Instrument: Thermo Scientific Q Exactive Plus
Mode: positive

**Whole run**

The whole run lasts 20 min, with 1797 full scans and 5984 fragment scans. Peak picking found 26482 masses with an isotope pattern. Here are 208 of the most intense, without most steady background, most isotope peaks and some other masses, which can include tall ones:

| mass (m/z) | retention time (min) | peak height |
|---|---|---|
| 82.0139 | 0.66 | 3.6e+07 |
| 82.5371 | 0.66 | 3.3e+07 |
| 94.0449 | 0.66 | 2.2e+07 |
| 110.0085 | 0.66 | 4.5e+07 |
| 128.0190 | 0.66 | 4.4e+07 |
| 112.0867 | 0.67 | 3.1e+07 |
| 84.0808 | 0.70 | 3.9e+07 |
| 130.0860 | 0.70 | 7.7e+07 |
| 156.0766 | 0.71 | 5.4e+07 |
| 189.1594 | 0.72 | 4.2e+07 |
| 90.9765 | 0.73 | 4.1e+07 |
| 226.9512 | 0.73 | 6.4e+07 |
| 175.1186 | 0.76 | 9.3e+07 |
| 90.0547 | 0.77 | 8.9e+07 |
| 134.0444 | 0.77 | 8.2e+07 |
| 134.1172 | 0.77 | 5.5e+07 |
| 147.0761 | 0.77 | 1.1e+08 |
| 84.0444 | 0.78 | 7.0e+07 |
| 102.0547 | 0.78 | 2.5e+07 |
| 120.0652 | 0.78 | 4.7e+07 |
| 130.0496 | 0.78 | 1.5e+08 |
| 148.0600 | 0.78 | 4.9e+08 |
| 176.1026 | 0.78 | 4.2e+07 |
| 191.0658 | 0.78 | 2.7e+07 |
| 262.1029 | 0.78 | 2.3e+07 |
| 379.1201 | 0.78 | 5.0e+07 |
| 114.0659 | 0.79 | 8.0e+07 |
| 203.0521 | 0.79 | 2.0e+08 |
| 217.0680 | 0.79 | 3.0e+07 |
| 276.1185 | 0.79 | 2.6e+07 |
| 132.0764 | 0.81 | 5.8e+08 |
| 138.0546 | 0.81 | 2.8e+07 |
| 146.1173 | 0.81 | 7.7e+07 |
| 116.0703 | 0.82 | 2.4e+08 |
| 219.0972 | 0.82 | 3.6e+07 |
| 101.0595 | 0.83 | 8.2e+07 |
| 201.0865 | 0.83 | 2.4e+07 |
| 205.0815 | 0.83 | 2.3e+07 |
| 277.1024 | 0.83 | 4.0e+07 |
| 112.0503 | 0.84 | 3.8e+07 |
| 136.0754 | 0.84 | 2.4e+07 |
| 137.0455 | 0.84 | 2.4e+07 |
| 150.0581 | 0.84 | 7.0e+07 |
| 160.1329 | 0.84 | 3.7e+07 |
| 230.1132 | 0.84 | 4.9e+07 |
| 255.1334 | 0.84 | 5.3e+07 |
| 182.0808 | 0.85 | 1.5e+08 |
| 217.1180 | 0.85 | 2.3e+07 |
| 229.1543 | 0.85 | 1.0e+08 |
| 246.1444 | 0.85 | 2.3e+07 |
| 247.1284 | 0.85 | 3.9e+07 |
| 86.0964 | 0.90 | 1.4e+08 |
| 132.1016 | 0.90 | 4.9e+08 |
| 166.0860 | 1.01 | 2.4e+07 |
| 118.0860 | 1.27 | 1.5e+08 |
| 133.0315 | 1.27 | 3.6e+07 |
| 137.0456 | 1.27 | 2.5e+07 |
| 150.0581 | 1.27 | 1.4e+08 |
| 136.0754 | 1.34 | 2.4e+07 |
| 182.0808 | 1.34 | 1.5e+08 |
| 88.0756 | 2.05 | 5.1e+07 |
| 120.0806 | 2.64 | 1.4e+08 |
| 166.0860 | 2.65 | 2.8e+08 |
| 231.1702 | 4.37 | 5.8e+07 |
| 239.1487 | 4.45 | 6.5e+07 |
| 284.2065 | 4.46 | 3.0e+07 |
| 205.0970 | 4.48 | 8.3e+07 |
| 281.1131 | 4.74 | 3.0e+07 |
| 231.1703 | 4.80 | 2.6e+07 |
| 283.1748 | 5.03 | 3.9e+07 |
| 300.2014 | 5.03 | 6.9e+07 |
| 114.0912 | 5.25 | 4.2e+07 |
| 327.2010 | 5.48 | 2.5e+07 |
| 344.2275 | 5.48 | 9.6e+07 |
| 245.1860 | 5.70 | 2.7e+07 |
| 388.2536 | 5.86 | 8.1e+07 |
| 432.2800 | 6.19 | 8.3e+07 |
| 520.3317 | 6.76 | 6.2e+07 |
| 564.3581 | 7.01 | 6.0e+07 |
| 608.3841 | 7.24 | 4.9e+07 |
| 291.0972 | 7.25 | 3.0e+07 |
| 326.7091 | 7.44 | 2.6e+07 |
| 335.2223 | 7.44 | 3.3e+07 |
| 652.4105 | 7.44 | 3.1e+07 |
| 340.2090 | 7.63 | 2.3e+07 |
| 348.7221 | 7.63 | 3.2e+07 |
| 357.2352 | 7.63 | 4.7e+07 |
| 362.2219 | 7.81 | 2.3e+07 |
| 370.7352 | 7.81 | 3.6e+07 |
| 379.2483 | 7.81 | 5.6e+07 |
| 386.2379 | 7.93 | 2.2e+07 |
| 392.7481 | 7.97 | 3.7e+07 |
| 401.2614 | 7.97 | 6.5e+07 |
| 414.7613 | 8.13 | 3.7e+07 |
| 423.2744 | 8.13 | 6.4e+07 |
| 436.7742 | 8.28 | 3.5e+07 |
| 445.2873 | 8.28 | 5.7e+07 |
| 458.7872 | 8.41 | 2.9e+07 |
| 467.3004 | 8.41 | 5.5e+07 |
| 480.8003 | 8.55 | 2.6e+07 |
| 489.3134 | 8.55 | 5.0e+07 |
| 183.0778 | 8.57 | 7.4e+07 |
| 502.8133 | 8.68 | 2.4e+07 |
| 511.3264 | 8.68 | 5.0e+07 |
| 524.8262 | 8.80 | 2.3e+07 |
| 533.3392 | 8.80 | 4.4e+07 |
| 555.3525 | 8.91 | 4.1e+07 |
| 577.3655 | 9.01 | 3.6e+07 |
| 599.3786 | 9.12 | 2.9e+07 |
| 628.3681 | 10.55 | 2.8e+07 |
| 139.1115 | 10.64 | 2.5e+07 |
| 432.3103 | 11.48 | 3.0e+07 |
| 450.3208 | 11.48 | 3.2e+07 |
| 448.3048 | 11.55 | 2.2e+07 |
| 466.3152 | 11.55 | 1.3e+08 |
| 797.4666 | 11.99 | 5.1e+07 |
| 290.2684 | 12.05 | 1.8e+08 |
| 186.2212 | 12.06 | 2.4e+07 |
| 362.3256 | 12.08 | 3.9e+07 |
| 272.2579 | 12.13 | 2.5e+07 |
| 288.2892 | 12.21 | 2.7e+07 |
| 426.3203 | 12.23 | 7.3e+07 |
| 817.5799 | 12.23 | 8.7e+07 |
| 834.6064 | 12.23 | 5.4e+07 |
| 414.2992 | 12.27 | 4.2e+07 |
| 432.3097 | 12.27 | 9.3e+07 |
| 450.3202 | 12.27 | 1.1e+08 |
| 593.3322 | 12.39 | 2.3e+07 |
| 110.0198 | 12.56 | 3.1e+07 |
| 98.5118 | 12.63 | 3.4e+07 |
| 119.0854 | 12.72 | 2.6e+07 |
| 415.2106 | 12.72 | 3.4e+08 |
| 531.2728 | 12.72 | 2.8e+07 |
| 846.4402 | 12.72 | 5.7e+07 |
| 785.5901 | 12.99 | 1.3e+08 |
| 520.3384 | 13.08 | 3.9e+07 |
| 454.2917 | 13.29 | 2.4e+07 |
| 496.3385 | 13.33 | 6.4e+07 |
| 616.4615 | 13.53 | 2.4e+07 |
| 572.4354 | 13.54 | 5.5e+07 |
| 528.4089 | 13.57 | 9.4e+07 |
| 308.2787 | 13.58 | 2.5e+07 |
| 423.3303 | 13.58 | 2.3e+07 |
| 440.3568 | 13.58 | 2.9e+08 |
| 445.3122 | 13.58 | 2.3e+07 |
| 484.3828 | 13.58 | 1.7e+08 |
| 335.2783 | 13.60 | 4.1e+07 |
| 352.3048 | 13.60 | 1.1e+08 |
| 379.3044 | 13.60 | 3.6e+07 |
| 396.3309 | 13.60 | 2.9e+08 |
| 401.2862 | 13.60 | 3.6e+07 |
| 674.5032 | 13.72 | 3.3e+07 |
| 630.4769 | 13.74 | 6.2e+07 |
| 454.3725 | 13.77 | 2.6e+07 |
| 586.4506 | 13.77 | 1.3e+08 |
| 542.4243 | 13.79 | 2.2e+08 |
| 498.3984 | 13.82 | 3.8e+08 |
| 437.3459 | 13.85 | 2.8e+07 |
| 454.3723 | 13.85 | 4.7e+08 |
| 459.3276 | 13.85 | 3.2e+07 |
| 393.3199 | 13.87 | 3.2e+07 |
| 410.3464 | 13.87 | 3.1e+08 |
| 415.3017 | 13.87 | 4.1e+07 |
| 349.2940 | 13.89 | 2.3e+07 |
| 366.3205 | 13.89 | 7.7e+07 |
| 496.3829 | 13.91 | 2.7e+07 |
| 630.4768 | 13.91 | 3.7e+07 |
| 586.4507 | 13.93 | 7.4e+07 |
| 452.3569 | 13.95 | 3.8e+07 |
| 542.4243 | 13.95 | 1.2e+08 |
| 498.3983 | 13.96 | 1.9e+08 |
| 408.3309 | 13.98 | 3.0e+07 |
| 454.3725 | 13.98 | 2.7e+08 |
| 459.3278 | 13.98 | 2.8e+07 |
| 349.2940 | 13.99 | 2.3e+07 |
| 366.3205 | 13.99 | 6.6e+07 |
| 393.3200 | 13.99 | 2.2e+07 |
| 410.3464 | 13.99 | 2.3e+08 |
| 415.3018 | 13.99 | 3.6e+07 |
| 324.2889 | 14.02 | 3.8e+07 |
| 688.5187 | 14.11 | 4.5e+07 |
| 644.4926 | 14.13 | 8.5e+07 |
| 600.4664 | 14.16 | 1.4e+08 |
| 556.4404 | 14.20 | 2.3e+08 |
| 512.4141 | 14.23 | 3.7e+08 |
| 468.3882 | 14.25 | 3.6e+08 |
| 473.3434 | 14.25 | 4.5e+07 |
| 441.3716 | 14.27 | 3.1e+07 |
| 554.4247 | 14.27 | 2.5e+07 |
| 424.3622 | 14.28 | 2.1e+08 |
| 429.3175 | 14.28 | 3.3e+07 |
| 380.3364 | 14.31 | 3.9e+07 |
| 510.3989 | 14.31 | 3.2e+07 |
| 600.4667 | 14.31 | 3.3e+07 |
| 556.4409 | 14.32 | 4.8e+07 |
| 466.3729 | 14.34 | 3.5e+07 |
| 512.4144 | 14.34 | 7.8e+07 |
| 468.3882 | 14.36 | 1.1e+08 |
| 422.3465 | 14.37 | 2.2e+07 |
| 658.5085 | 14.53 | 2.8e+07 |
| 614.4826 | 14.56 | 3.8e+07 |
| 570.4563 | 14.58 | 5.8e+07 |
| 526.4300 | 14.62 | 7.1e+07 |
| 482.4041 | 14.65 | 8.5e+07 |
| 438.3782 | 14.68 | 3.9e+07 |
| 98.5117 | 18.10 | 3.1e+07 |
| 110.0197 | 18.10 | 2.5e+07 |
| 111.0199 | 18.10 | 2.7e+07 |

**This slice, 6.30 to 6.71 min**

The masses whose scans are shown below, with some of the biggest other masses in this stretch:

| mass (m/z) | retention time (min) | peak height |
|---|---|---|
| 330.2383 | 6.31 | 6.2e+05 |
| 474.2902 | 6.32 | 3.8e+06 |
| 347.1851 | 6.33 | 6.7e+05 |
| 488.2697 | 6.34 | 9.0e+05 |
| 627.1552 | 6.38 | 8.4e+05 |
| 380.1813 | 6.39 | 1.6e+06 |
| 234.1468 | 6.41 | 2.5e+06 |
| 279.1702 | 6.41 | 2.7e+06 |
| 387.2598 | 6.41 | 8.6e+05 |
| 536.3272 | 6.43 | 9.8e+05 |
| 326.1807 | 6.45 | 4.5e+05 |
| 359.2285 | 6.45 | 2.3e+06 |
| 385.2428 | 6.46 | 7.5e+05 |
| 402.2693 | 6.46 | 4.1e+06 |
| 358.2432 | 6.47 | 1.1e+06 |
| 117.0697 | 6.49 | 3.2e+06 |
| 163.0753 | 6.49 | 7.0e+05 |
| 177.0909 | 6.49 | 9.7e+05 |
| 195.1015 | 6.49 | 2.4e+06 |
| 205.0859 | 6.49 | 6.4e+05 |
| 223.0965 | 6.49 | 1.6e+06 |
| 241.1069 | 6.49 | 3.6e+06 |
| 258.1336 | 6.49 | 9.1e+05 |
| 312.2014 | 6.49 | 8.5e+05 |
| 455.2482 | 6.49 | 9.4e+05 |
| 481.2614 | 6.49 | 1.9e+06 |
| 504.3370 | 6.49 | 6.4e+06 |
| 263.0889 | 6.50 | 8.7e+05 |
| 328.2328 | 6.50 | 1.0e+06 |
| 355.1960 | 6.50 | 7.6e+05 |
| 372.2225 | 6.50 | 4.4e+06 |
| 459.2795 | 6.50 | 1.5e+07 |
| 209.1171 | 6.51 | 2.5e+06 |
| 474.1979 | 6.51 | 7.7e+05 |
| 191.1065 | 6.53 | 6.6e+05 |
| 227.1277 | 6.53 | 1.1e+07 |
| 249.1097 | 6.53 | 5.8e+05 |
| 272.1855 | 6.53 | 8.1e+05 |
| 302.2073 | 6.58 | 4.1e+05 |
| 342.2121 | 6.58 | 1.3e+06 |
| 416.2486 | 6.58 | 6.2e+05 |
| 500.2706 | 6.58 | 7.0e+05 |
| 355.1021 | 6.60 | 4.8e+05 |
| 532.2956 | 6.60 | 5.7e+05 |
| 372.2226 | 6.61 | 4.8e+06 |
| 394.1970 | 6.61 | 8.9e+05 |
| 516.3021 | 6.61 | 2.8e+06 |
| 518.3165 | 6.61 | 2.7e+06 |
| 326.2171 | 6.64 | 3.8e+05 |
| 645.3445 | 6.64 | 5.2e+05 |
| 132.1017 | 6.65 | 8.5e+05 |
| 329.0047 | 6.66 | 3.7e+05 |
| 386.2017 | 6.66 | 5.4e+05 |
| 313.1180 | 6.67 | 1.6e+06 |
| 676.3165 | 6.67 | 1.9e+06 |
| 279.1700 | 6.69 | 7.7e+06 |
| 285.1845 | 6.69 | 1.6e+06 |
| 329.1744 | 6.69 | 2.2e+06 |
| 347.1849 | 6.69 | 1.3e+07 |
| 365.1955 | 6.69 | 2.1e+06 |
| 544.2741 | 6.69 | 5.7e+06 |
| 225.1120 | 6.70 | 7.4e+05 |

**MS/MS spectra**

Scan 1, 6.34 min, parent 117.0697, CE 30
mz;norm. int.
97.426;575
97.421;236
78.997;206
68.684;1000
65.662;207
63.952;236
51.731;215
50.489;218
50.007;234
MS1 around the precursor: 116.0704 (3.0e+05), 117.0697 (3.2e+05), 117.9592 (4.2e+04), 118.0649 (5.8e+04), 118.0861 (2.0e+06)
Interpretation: Best ion formula, uncertain: C9H9+. May be an in-source fragment. Much of the strong signal is not assigned to this ion.

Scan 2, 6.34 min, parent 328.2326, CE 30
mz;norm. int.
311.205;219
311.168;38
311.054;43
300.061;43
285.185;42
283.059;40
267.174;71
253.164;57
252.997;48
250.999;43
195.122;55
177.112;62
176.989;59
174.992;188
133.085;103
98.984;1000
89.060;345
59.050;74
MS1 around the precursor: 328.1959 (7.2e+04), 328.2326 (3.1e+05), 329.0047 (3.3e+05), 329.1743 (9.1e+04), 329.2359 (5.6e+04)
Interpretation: Ion C14H34NO7+, likely [M+NH4]+ of C14H30O7; structure open. Much of the strong signal is not assigned to this ion.

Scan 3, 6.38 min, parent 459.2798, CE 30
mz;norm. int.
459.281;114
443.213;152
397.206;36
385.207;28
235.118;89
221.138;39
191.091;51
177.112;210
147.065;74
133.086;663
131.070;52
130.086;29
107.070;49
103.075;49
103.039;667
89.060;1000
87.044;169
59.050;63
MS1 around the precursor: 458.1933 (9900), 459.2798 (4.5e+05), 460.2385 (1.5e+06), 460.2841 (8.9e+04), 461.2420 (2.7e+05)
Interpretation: Likely decaethylene glycol, OCCOCCOCCOCCOCCOCCOCCOCCOCCOCCO (C20H42O11, [M+H]+). Likely class: Organooxygen compounds.
Ranked candidates for C20H42O11 [M+H]+:
- 0.78 decaethylene glycol, OCCOCCOCCOCCOCCOCCOCCOCCOCCOCCO
- 0.22 other
Peak formulas, by exact mass:
- 459.281 precursor
- 235.118 C10H19O6+
- 191.091 C8H15O5+
- 177.112 C8H17O4+ from *CCOCCOCCOCCO
- 147.065 C6H11O4+
- 131.070 C6H11O3+
- 107.070 C4H11O3+ from *OCCOCCO
- 103.075 C5H11O2+
- 103.039 C4H7O3+
- 89.060 C4H9O2+ from *CCOCCO
- 87.044 C4H7O2+
- 59.050 C3H7O+

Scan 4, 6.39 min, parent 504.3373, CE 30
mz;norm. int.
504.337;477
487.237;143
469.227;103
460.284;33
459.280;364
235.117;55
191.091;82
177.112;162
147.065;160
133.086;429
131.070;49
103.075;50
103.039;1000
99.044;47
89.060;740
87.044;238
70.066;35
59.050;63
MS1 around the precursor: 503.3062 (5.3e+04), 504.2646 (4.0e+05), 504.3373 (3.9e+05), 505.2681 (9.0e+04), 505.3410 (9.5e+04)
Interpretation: Ion C22H50NO11+, likely [M+NH4]+ of C22H46O11; structure open. Likely class: Organooxygen compounds. The spectrum may be mixed.
Peak formulas, by exact mass:
- 504.337 precursor
- 459.280 C20H43O11+ loss of C2H7N
- 235.117 C10H19O6+
- 191.091 C8H15O5+
- 177.112 C8H17O4+
- 147.065 C6H11O4+
- 131.070 C6H11O3+
- 103.075 C5H11O2+
- 103.039 C4H7O3+
- 99.044 C5H7O2+
- 89.060 C4H9O2+
- 87.044 C4H7O2+
- 59.050 C3H7O+

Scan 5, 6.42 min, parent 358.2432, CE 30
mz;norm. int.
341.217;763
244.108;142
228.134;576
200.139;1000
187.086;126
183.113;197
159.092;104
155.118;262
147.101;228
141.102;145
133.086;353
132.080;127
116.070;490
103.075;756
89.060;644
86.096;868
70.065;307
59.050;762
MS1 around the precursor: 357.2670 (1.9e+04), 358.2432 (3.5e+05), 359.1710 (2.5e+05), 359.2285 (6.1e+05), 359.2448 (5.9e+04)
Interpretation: Best ion formula, uncertain: C15H36NO8+. This spectrum alone may not be enough to confirm it.
Peak formulas, by exact mass:
- 341.217 C15H33O8+ loss of NH3
- 147.101 C7H15O3+
- 103.075 C5H11O2+
- 89.060 C4H9O2+
- 59.050 C3H7O+

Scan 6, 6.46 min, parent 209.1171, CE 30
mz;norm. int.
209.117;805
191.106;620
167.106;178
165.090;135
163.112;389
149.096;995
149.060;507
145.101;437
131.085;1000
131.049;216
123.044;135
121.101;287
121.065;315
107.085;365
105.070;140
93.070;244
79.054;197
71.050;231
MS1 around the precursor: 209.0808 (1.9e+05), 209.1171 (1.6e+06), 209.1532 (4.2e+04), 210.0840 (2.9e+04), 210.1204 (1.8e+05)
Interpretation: [M+H-H2O]+ of C12H18O4; a weak lead is 12-hydroxyjasmonic acid, O=C(O)CC1CCC(=O)C1CC=CCCO or something close to it.
Ranked candidates for C12H18O4 [M+H-H2O]+:
- 0.18 12-hydroxyjasmonic acid, O=C(O)CC1CCC(=O)C1CC=CCCO
- 0.06 4'-hydroxyjasmonic acid, CC(O)C=CCC1C(=O)CCC1CC(=O)O
- 0.76 other
Peak formulas, by exact mass:
- 209.117 precursor
- 191.106 C12H15O2+ loss of H2O
- 167.106 C10H15O2+ loss of C2H2O
- 165.090 C10H13O2+ loss of C2H4O
- 163.112 C11H15O+ loss of CH2O2
- 149.096 C10H13O+ loss of C2H4O2
- 149.060 C9H9O2+ loss of C3H8O
- 145.101 C11H13+ loss of CH2O2 + H2O
- 131.085 C10H11+ loss of C2H6O3
- 131.049 C9H7O+
- 123.044 C7H7O2+ loss of C5H10O
- 121.101 C9H13+ loss of C3H4O3
- 121.065 C8H9O+ loss of C4H8O2
- 107.085 C8H11+
- 105.070 C8H9+
- 93.070 C7H9+
- 79.054 C6H7+
- 71.050 C4H7O+

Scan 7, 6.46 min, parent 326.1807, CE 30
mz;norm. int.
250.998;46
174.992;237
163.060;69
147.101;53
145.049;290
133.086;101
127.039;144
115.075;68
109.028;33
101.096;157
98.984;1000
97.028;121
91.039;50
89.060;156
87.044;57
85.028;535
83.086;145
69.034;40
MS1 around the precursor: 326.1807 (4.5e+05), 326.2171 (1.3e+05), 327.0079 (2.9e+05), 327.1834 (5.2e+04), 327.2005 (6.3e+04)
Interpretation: Ion C13H28NO8+, likely [M+NH4]+ of C13H24O8; structure open.
Peak formulas, by exact mass:
- 163.060 C6H11O5+
- 147.101 C7H15O3+
- 145.049 C6H9O4+
- 127.039 C6H7O3+
- 115.075 C6H11O2+
- 101.096 C6H13O+
- 97.028 C5H5O2+
- 91.039 C3H7O3+
- 89.060 C4H9O2+
- 87.044 C4H7O2+
- 85.028 C4H5O2+
- 83.086 C6H11+
- 69.034 C4H5O+

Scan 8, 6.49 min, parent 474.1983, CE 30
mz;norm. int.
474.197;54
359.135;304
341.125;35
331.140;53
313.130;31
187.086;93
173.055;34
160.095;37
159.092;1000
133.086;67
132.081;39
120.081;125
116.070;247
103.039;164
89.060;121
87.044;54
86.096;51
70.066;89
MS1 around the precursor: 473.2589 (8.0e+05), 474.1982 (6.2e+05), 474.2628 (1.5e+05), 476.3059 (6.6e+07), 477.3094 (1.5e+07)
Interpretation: Ion C22H28N5O7+, likely [M+H]+ of C22H27N5O7; structure open.
Peak formulas, by exact mass:
- 474.197 precursor
- 359.135 C17H19N4O5+
- 331.140 C16H19N4O4+
- 187.086 C11H11N2O+
- 159.092 C10H11N2+
- 120.081 C8H10N+
- 116.070 C5H10NO2+
- 103.039 C4H7O3+
- 89.060 C4H9O2+
- 87.044 C4H7O2+
- 86.096 C5H12N+
- 70.066 C4H8N+

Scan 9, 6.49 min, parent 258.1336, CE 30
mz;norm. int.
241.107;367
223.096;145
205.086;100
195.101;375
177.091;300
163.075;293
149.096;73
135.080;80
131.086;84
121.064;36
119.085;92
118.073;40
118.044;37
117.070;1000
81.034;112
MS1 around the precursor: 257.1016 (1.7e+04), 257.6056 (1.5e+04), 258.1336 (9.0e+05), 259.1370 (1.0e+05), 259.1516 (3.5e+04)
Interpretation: Composition C12H20NO5+; not identified further.
Peak formulas, by exact mass:
- 241.107 C12H17O5+ loss of NH3
- 223.096 C12H15O4+ loss of H2O + NH3
- 205.086 C12H13O3+ loss of 2 H2O + NH3
- 195.101 C11H15O3+ loss of CH5NO2
- 177.091 C11H13O2+
- 163.075 C10H11O2+
- 149.096 C10H13O+
- 135.080 C9H11O+
- 131.086 C10H11+
- 119.085 C9H11+
- 117.070 C9H9+
- 81.034 C5H5O+

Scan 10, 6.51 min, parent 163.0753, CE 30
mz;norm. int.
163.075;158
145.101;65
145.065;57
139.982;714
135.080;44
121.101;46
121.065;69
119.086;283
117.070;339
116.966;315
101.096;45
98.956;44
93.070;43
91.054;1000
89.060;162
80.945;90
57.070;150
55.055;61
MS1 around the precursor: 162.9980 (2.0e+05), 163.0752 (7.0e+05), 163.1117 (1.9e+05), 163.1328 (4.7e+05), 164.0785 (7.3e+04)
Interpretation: Elutes with scan 9, whose fragments include this mass, so it may be a piece formed before the scan. Going by this scan only: Composition C10H11O2+; not identified further.
Ranked candidates for C10H10O2 [M+H]+:
- 0.09 Cinnamyl formate, O=COCC=Cc1ccccc1
- 0.06 2,3-dihydro-1H-indene-5-carboxylic acid, O=C(O)c1ccc2c(c1)CCC2
- 0.85 other
Peak formulas, by exact mass:
- 163.075 precursor
- 145.065 C10H9O+ loss of H2O
- 135.080 C9H11O+ loss of CO
- 121.065 C8H9O+ loss of C2H2O
- 119.086 C9H11+ loss of CO2
- 117.070 C9H9+ loss of CH2O2
- 93.070 C7H9+ loss of C3H2O2
- 91.054 C7H7+ loss of C3H4O2
- 55.055 C4H7+

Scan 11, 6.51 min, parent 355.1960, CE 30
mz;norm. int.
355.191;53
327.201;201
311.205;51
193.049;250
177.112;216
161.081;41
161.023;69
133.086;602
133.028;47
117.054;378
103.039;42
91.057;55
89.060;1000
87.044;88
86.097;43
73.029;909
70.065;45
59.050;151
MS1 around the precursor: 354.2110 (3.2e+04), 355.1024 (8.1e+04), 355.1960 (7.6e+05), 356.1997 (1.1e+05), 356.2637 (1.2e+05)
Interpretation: Ion C15H31O9+, likely [M+H]+ of C15H30O9; structure open. Likely class: Carboxylic acids and derivatives.
Ranked candidates for C15H30O9 [M+H]+:
- 0.22 O=COCCOCCOCCOCCOCCOCCOCCO (in silico)
- 0.78 other
Peak formulas, by exact mass:
- 327.201 C14H31O8+ loss of CO
- 193.049 C10H9O4+
- 177.112 C8H17O4+
- 161.081 C7H13O4+
- 161.023 C9H5O3+
- 133.028 C8H5O2+
- 117.054 C5H9O3+
- 103.039 C4H7O3+
- 89.060 C4H9O2+
- 87.044 C4H7O2+
- 73.029 C3H5O2+
- 59.050 C3H7O+

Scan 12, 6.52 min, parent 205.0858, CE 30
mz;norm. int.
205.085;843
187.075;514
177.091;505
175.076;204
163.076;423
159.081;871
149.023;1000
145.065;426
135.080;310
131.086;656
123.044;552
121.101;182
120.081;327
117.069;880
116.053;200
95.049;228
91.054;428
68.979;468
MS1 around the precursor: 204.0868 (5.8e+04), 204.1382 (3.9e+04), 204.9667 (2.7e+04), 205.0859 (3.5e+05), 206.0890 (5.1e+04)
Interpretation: Elutes with scan 9, which has this ion among its fragments, so it may be a piece formed before the scan. Going by this scan only: The ion is best explained as C12H13O3+.
Peak formulas, by exact mass:
- 205.085 precursor
- 187.075 C12H11O2+ loss of H2O
- 177.091 C11H13O2+ loss of CO
- 175.076 C11H11O2+ loss of CH2O
- 163.076 C10H11O2+ loss of C2H2O
- 159.081 C11H11O+ loss of CH2O2
- 149.023 C8H5O3+ loss of C4H8
- 145.065 C10H9O+ loss of C2H4O2
- 135.080 C9H11O+ loss of C3H2O2
- 131.086 C10H11+ loss of C2H2O3
- 123.044 C7H7O2+ loss of C5H6O
- 121.101 C9H13+ loss of C3O3
- 117.069 C9H9+ loss of C3H4O3
- 95.049 C6H7O+
- 91.054 C7H7+

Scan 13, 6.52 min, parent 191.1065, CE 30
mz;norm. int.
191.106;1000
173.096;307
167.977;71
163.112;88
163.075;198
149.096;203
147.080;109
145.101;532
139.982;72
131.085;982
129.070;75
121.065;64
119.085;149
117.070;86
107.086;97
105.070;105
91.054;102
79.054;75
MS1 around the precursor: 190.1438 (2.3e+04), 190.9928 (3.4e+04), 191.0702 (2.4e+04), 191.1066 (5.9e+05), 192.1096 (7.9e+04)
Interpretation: Comes out with scan 6, and the two masses fit one molecule, C12H18O4, as [M+H-H2O]+ there and [M+H-2H2O]+ here. So this ion is probably C12H15O2+.
Peak formulas, by exact mass:
- 191.106 precursor
- 173.096 C12H13O+ loss of H2O
- 163.112 C11H15O+ loss of CO
- 163.075 C10H11O2+ loss of C2H4
- 149.096 C10H13O+ loss of C2H2O
- 147.080 C10H11O+ loss of C2H4O
- 145.101 C11H13+ loss of CH2O2
- 131.085 C10H11+ loss of C2H4O2
- 129.070 C10H9+ loss of C2H6O2
- 121.065 C8H9O+ loss of C4H6O
- 119.085 C9H11+ loss of C3H4O2
- 117.070 C9H9+ loss of C3H6O2
- 107.086 C8H11+ loss of C4H4O2
- 105.070 C8H9+ loss of C4H6O2
- 91.054 C7H7+
- 79.054 C6H7+

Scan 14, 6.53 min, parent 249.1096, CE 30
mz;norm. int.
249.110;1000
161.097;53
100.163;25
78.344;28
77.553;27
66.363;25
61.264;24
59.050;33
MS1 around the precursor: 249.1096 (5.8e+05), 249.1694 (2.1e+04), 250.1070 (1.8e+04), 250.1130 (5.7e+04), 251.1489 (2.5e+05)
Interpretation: Composition C12H18NaO4+; not identified further. Another ion of the same compound would help confirm this.

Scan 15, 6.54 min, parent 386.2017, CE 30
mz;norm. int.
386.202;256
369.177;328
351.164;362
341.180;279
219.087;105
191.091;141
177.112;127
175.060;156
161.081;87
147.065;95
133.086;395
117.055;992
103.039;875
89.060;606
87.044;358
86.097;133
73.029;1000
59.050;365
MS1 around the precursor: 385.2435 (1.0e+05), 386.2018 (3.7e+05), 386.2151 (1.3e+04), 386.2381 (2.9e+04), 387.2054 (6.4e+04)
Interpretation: Composition C15H32NO10+; not identified further. Likely class: Carboxylic acids and derivatives.
Peak formulas, by exact mass:
- 386.202 precursor
- 369.177 C15H29O10+ loss of NH3
- 351.164 C15H27O9+ loss of H2O + NH3
- 341.180 C14H29O9+ loss of CH3NO
- 191.091 C8H15O5+
- 177.112 C8H17O4+
- 175.060 C7H11O5+
- 161.081 C7H13O4+
- 147.065 C6H11O4+
- 117.055 C5H9O3+
- 103.039 C4H7O3+
- 89.060 C4H9O2+
- 87.044 C4H7O2+
- 73.029 C3H5O2+
- 59.050 C3H7O+

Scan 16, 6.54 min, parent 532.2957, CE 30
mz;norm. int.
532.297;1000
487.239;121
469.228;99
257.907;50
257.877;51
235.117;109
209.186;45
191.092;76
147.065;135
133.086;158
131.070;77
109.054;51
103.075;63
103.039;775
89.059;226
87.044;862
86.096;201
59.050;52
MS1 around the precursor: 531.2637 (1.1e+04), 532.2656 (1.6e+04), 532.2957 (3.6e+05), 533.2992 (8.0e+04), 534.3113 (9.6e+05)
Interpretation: Composition C22H46NO13+; not identified further. Likely class: Carboxylic acids and derivatives.
Peak formulas, by exact mass:
- 532.297 precursor
- 487.239 C20H39O13+ loss of C2H7N
- 469.228 C20H37O12+
- 235.117 C10H19O6+
- 191.092 C8H15O5+
- 147.065 C6H11O4+
- 131.070 C6H11O3+
- 103.075 C5H11O2+
- 103.039 C4H7O3+
- 89.059 C4H9O2+
- 87.044 C4H7O2+
- 59.050 C3H7O+

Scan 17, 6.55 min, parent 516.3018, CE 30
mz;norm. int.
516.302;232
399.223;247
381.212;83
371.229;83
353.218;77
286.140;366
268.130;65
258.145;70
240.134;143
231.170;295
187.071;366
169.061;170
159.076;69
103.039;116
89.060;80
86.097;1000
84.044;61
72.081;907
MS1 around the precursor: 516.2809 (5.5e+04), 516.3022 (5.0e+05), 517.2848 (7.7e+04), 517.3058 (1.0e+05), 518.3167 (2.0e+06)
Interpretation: Ion C23H42N5O8+, likely [M+H]+ of C23H41N5O8; structure open.
Peak formulas, by exact mass:
- 516.302 precursor
- 399.223 C18H31N4O6+
- 381.212 C18H29N4O5+
- 371.229 C17H31N4O5+
- 353.218 C17H29N4O4+
- 286.140 C12H20N3O5+
- 268.130 C12H18N3O4+
- 258.145 C11H20N3O4+
- 240.134 C11H18N3O3+
- 231.170 C11H23N2O3+
- 187.071 C7H11N2O4+
- 169.061 C7H9N2O3+
- 159.076 C6H11N2O3+
- 103.039 C4H7O3+
- 89.060 C4H9O2+
- 86.097 C5H12N+
- 84.044 C4H6NO+
- 72.081 C4H10N+

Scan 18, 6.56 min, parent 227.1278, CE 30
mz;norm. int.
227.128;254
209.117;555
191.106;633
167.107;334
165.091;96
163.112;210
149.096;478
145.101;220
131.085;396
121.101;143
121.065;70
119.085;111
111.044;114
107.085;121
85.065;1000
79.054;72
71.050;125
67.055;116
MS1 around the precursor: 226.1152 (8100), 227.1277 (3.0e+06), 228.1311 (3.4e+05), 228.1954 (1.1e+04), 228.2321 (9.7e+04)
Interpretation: Comes out with scan 6, and together they fit one molecule, C12H18O4, as [M+H-H2O]+ there and [M+H]+ here. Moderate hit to 12-hydroxyjasmonic acid, O=C(O)CC1CCC(=O)C1CC=CCCO; C12H18O4 as [M+H]+. The formula is firmer than the structure. (Fatty Acyls).
Peak formulas, by exact mass:
- 227.128 precursor
- 209.117 C12H17O3+ loss of H2O
- 191.106 C12H15O2+ loss of 2 H2O
- 167.107 C10H15O2+ loss of C2H4O2
- 165.091 C10H13O2+ loss of C2H6O2
- 163.112 C11H15O+ loss of CH2O2 + H2O
- 149.096 C10H13O+ loss of C2H6O3
- 145.101 C11H13+
- 131.085 C10H11+
- 119.085 C9H11+
- 111.044 C6H7O2+
- 85.065 C5H9O+
- 79.054 C6H7+
- 71.050 C4H7O+
- 67.055 C5H7+

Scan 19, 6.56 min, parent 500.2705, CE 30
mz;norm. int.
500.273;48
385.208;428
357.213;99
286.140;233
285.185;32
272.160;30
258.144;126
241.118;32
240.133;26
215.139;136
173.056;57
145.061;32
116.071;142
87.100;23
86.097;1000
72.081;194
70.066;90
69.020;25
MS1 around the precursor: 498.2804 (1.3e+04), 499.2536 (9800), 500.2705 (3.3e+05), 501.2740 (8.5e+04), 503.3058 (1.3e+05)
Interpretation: Ion C22H38N5O8+, likely [M+H]+ of C22H37N5O8; structure open. Likely class: Polypeptides.
Ranked candidates for C22H37N5O8 [M+H]+:
- 0.12 CCC(C)C(NC(=O)CNC(=O)C(N)CC(=O)O)C(=O)NC(C(=O)N1CCCC1C(=O)O)C(C)C (in silico)
- 0.88 other
Peak formulas, by exact mass:
- 500.273 precursor
- 385.208 C17H29N4O6+
- 357.213 C16H29N4O5+
- 286.140 C12H20N3O5+
- 258.144 C11H20N3O4+
- 215.139 C10H19N2O3+
- 173.056 C6H9N2O4+
- 116.071 C5H10NO2+
- 86.097 C5H12N+
- 72.081 C4H10N+
- 70.066 C4H8N+

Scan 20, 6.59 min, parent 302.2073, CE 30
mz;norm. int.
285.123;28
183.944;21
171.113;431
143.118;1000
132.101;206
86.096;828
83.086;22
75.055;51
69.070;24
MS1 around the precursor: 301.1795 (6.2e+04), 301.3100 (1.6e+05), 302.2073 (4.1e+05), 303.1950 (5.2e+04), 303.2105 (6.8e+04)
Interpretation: Ion C14H28N3O4+, likely [M+H]+ of C14H27N3O4; structure open.
Ranked candidates for C14H27N3O4 [M+H]+:
- 0.17 Gly-Ile-Ile, CCC(C)C(NC(=O)C(NC(=O)CN)C(C)CC)C(=O)O
- 0.05 Gly-Leu-Ile, CCC(C)C(NC(=O)C(CC(C)C)NC(=O)CN)C(=O)O
- 0.04 Gly-Ile-Leu, CCC(C)C(NC(=O)CN)C(=O)NC(CC(C)C)C(=O)O
- 0.74 other
Peak formulas, by exact mass:
- 171.113 C8H15N2O2+
- 143.118 C7H15N2O+
- 132.101 C6H14NO2+
- 86.096 C5H12N+
- 75.055 C2H7N2O+

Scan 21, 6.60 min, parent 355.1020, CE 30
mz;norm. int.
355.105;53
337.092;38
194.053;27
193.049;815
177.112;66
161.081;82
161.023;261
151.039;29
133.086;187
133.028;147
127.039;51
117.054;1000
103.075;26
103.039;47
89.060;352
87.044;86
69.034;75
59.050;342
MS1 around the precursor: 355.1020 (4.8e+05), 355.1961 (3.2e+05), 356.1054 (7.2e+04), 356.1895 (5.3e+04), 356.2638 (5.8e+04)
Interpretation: Composition C16H19O9+; not identified further.
Peak formulas, by exact mass:
- 355.105 precursor
- 193.049 C10H9O4+
- 161.081 C7H13O4+
- 161.023 C9H5O3+
- 133.028 C8H5O2+
- 127.039 C6H7O3+
- 117.054 C5H9O3+
- 103.039 C4H7O3+
- 89.060 C4H9O2+
- 87.044 C4H7O2+
- 69.034 C4H5O+
- 59.050 C3H7O+

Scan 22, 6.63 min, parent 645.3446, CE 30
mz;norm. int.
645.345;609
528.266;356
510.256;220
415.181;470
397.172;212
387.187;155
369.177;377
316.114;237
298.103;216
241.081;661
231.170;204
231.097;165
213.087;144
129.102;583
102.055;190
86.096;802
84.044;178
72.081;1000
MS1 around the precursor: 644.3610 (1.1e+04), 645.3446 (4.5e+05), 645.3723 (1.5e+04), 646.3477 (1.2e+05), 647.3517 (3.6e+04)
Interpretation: Best ion formula, uncertain: C28H49N6O11+.
Ranked candidates for C28H48N6O11 [M+H]+:
- 0.15 CC(C)CC(NC(=O)C(N)CCC(=O)O)C(=O)NC(C)C(=O)NC(C(=O)NC(C(=O)NC(CC(=O)O)C(=O)O)C(C)C)C(C)C
- 0.85 other
Peak formulas, by exact mass:
- 645.345 precursor
- 528.266 C23H38N5O9+
- 510.256 C23H36N5O8+
- 415.181 C17H27N4O8+
- 397.172 C17H25N4O7+
- 316.114 C12H18N3O7+
- 298.103 C12H16N3O6+
- 241.081 C10H13N2O5+
- 231.170 C11H23N2O3+
- 231.097 C9H15N2O5+
- 129.102 C6H13N2O+
- 102.055 C4H8NO2+
- 86.096 C5H12N+
- 84.044 C4H6NO+
- 72.081 C4H10N+

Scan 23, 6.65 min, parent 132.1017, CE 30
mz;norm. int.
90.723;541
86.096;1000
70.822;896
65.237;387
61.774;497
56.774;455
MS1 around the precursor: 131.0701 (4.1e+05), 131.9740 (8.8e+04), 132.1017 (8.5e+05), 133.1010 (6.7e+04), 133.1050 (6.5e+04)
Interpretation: Composition C6H14NO2+; not identified further. A better scan would help confirm this. Much of the strong signal is not assigned to this ion.

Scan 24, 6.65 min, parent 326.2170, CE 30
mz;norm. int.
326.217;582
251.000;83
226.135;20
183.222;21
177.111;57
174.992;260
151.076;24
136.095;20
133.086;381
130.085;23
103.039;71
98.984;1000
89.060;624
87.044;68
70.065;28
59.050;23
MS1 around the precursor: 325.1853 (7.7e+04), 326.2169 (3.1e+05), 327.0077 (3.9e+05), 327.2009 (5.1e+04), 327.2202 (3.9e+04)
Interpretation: Best ion formula, uncertain: C14H32NO7+.

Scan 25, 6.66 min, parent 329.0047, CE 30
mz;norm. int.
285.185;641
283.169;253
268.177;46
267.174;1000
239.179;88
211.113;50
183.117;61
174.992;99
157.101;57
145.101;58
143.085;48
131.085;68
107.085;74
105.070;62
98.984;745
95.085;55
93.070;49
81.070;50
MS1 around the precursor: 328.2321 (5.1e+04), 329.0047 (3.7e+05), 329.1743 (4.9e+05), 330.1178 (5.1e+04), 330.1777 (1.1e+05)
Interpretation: Best ion formula, uncertain: C9H19Cl3O4P+. The selected precursor is its M+2 isotope peak. The spectrum may be mixed.

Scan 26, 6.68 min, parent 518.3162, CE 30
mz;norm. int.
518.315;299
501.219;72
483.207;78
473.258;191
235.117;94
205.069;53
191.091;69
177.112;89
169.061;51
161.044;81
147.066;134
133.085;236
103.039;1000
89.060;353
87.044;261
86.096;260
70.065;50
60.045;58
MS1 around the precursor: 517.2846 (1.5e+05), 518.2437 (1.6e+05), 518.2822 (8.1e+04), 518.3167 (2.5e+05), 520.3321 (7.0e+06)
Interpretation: Composition C22H48NO12+; not identified further. Likely class: Carboxylic acids and derivatives.
Peak formulas, by exact mass:
- 518.315 precursor
- 473.258 C20H41O12+ loss of C2H7N
- 235.117 C10H19O6+
- 191.091 C8H15O5+
- 177.112 C8H17O4+
- 161.044 C6H9O5+
- 147.066 C6H11O4+
- 103.039 C4H7O3+
- 89.060 C4H9O2+
- 87.044 C4H7O2+

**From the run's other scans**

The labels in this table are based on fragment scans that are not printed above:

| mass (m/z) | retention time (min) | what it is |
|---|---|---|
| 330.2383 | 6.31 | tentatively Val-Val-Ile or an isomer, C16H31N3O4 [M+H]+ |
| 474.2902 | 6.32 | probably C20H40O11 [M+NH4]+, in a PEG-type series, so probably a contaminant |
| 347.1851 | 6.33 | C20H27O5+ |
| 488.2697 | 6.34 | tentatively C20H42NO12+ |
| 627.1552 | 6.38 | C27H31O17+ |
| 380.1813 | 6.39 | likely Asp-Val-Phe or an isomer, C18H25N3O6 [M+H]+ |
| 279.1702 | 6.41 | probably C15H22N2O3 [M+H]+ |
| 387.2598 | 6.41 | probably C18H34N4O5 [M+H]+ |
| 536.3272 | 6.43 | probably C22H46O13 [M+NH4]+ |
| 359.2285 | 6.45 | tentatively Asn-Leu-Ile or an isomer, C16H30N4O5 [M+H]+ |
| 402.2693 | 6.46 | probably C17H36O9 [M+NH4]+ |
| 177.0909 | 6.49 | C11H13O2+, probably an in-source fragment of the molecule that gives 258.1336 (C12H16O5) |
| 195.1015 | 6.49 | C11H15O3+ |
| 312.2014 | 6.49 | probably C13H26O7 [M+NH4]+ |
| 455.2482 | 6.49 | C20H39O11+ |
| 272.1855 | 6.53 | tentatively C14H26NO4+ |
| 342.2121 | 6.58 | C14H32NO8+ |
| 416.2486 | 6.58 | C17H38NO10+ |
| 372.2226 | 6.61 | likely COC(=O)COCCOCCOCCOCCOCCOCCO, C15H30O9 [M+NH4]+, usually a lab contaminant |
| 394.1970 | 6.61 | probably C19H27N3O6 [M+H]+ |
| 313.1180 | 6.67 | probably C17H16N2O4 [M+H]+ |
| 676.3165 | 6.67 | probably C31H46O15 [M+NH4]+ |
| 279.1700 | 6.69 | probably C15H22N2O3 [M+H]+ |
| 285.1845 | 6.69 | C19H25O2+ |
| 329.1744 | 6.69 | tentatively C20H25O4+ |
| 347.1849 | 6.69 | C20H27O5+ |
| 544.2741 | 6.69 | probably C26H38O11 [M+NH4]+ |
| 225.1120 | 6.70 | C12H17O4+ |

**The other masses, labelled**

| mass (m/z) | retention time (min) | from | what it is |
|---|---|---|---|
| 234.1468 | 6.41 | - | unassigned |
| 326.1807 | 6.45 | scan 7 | probably C13H24O8 [M+NH4]+ |
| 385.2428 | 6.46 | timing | probably [M+H]+ of the molecule that gives 402.2693 (C17H36O9) |
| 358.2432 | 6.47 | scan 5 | tentatively C15H36NO8+ |
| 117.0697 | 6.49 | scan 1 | tentatively C9H9+ (the spectrum may be mixed) |
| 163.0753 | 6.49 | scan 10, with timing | C10H11O2+, probably an in-source fragment of the molecule that gives 258.1336 (C12H16O5) |
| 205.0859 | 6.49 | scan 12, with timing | C12H13O3+, probably an in-source fragment of the molecule that gives 258.1336 (C12H16O5) |
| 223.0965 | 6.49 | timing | probably [M+H-H2O]+ of the molecule that gives 258.1336 (C12H16O5) |
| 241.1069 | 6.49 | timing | probably [M+H]+ of the molecule that gives 258.1336 (C12H16O5) |
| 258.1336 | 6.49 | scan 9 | C12H20NO5+, which with 241.1069, 263.0889, 223.0965, 163.0753, 177.0909 and 205.0859 fits [M+NH4]+ of C12H16O5 |
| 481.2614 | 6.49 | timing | probably [M+Na]+ of the molecule that gives 459.2795 (likely decaethylene glycol), usually a lab contaminant |
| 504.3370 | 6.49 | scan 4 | probably C22H46O11 [M+NH4]+ (the spectrum may be mixed), in a PEG-type series, so probably a contaminant |
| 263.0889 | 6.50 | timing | probably [M+Na]+ of the molecule that gives 258.1336 (C12H16O5) |
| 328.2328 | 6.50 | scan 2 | probably C14H30O7 [M+NH4]+ (the spectrum may be mixed) |
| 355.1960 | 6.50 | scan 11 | probably C15H30O9 [M+H]+ |
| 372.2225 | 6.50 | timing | probably [M+NH4]+ of the molecule that gives 355.1960 (C15H30O9) |
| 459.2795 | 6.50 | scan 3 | likely decaethylene glycol, C20H42O11 [M+H]+, usually a lab contaminant |
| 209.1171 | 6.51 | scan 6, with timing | probably [M+H-H2O]+ of the molecule that gives 227.1277 (tentatively 12-hydroxyjasmonic acid or an isomer) |
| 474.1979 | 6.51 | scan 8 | probably C22H27N5O7 [M+H]+ |
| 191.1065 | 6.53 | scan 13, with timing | probably [M+H-2H2O]+ of the molecule that gives 227.1277 (tentatively 12-hydroxyjasmonic acid or an isomer) |
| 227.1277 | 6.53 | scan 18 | tentatively 12-hydroxyjasmonic acid or an isomer, C12H18O4 [M+H]+ |
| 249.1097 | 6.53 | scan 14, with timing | probably [M+Na]+ of the molecule that gives 227.1277 (tentatively 12-hydroxyjasmonic acid or an isomer) |
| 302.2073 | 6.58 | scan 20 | probably C14H27N3O4 [M+H]+ |
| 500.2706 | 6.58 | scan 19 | probably C22H37N5O8 [M+H]+ |
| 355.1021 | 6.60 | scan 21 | C16H19O9+ |
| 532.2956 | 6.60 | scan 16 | C22H46NO13+ |
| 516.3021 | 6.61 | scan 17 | probably C23H41N5O8 [M+H]+ |
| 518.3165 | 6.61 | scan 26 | C22H48NO12+, in a PEG-type series, so probably a contaminant |
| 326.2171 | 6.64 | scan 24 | tentatively C14H32NO7+ |
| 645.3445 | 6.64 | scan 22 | tentatively C28H49N6O11+ |
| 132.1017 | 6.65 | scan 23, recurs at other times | probably C6H14NO2+ (the spectrum may be mixed) (perhaps background, or a peak's tail) |
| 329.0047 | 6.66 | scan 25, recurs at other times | perhaps an isotope peak of C9H19Cl3O4P+ (perhaps background, or a peak's tail) |
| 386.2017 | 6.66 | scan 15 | C15H32NO10+ |
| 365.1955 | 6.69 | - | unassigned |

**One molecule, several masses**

- At 6.46 min, 2 masses probably come from one molecule, C17H36O9: 402.2693 [M+NH4]+ and 385.2428 [M+H]+.
- At 6.49 min, 7 masses probably come from one molecule, C12H16O5: 258.1336 [M+NH4]+, 241.1069 [M+H]+, 263.0889 [M+Na]+, 223.0965 [M+H-H2O]+, 163.0753 fragment, 177.0909 fragment and 205.0859 fragment.
- At 6.50 min, 2 masses probably come from one molecule, likely decaethylene glycol (C20H42O11), usually a lab contaminant: 459.2795 [M+H]+ and 481.2614 [M+Na]+.
- At 6.50 min, 2 masses probably come from one molecule, C15H30O9: 355.1960 [M+H]+ and 372.2225 [M+NH4]+.
- At 6.53 min, 4 masses probably come from one molecule, tentatively 12-hydroxyjasmonic acid or an isomer (C12H18O4): 227.1277 [M+H]+, 249.1097 [M+Na]+, 209.1171 [M+H-H2O]+ and 191.1065 [M+H-2H2O]+.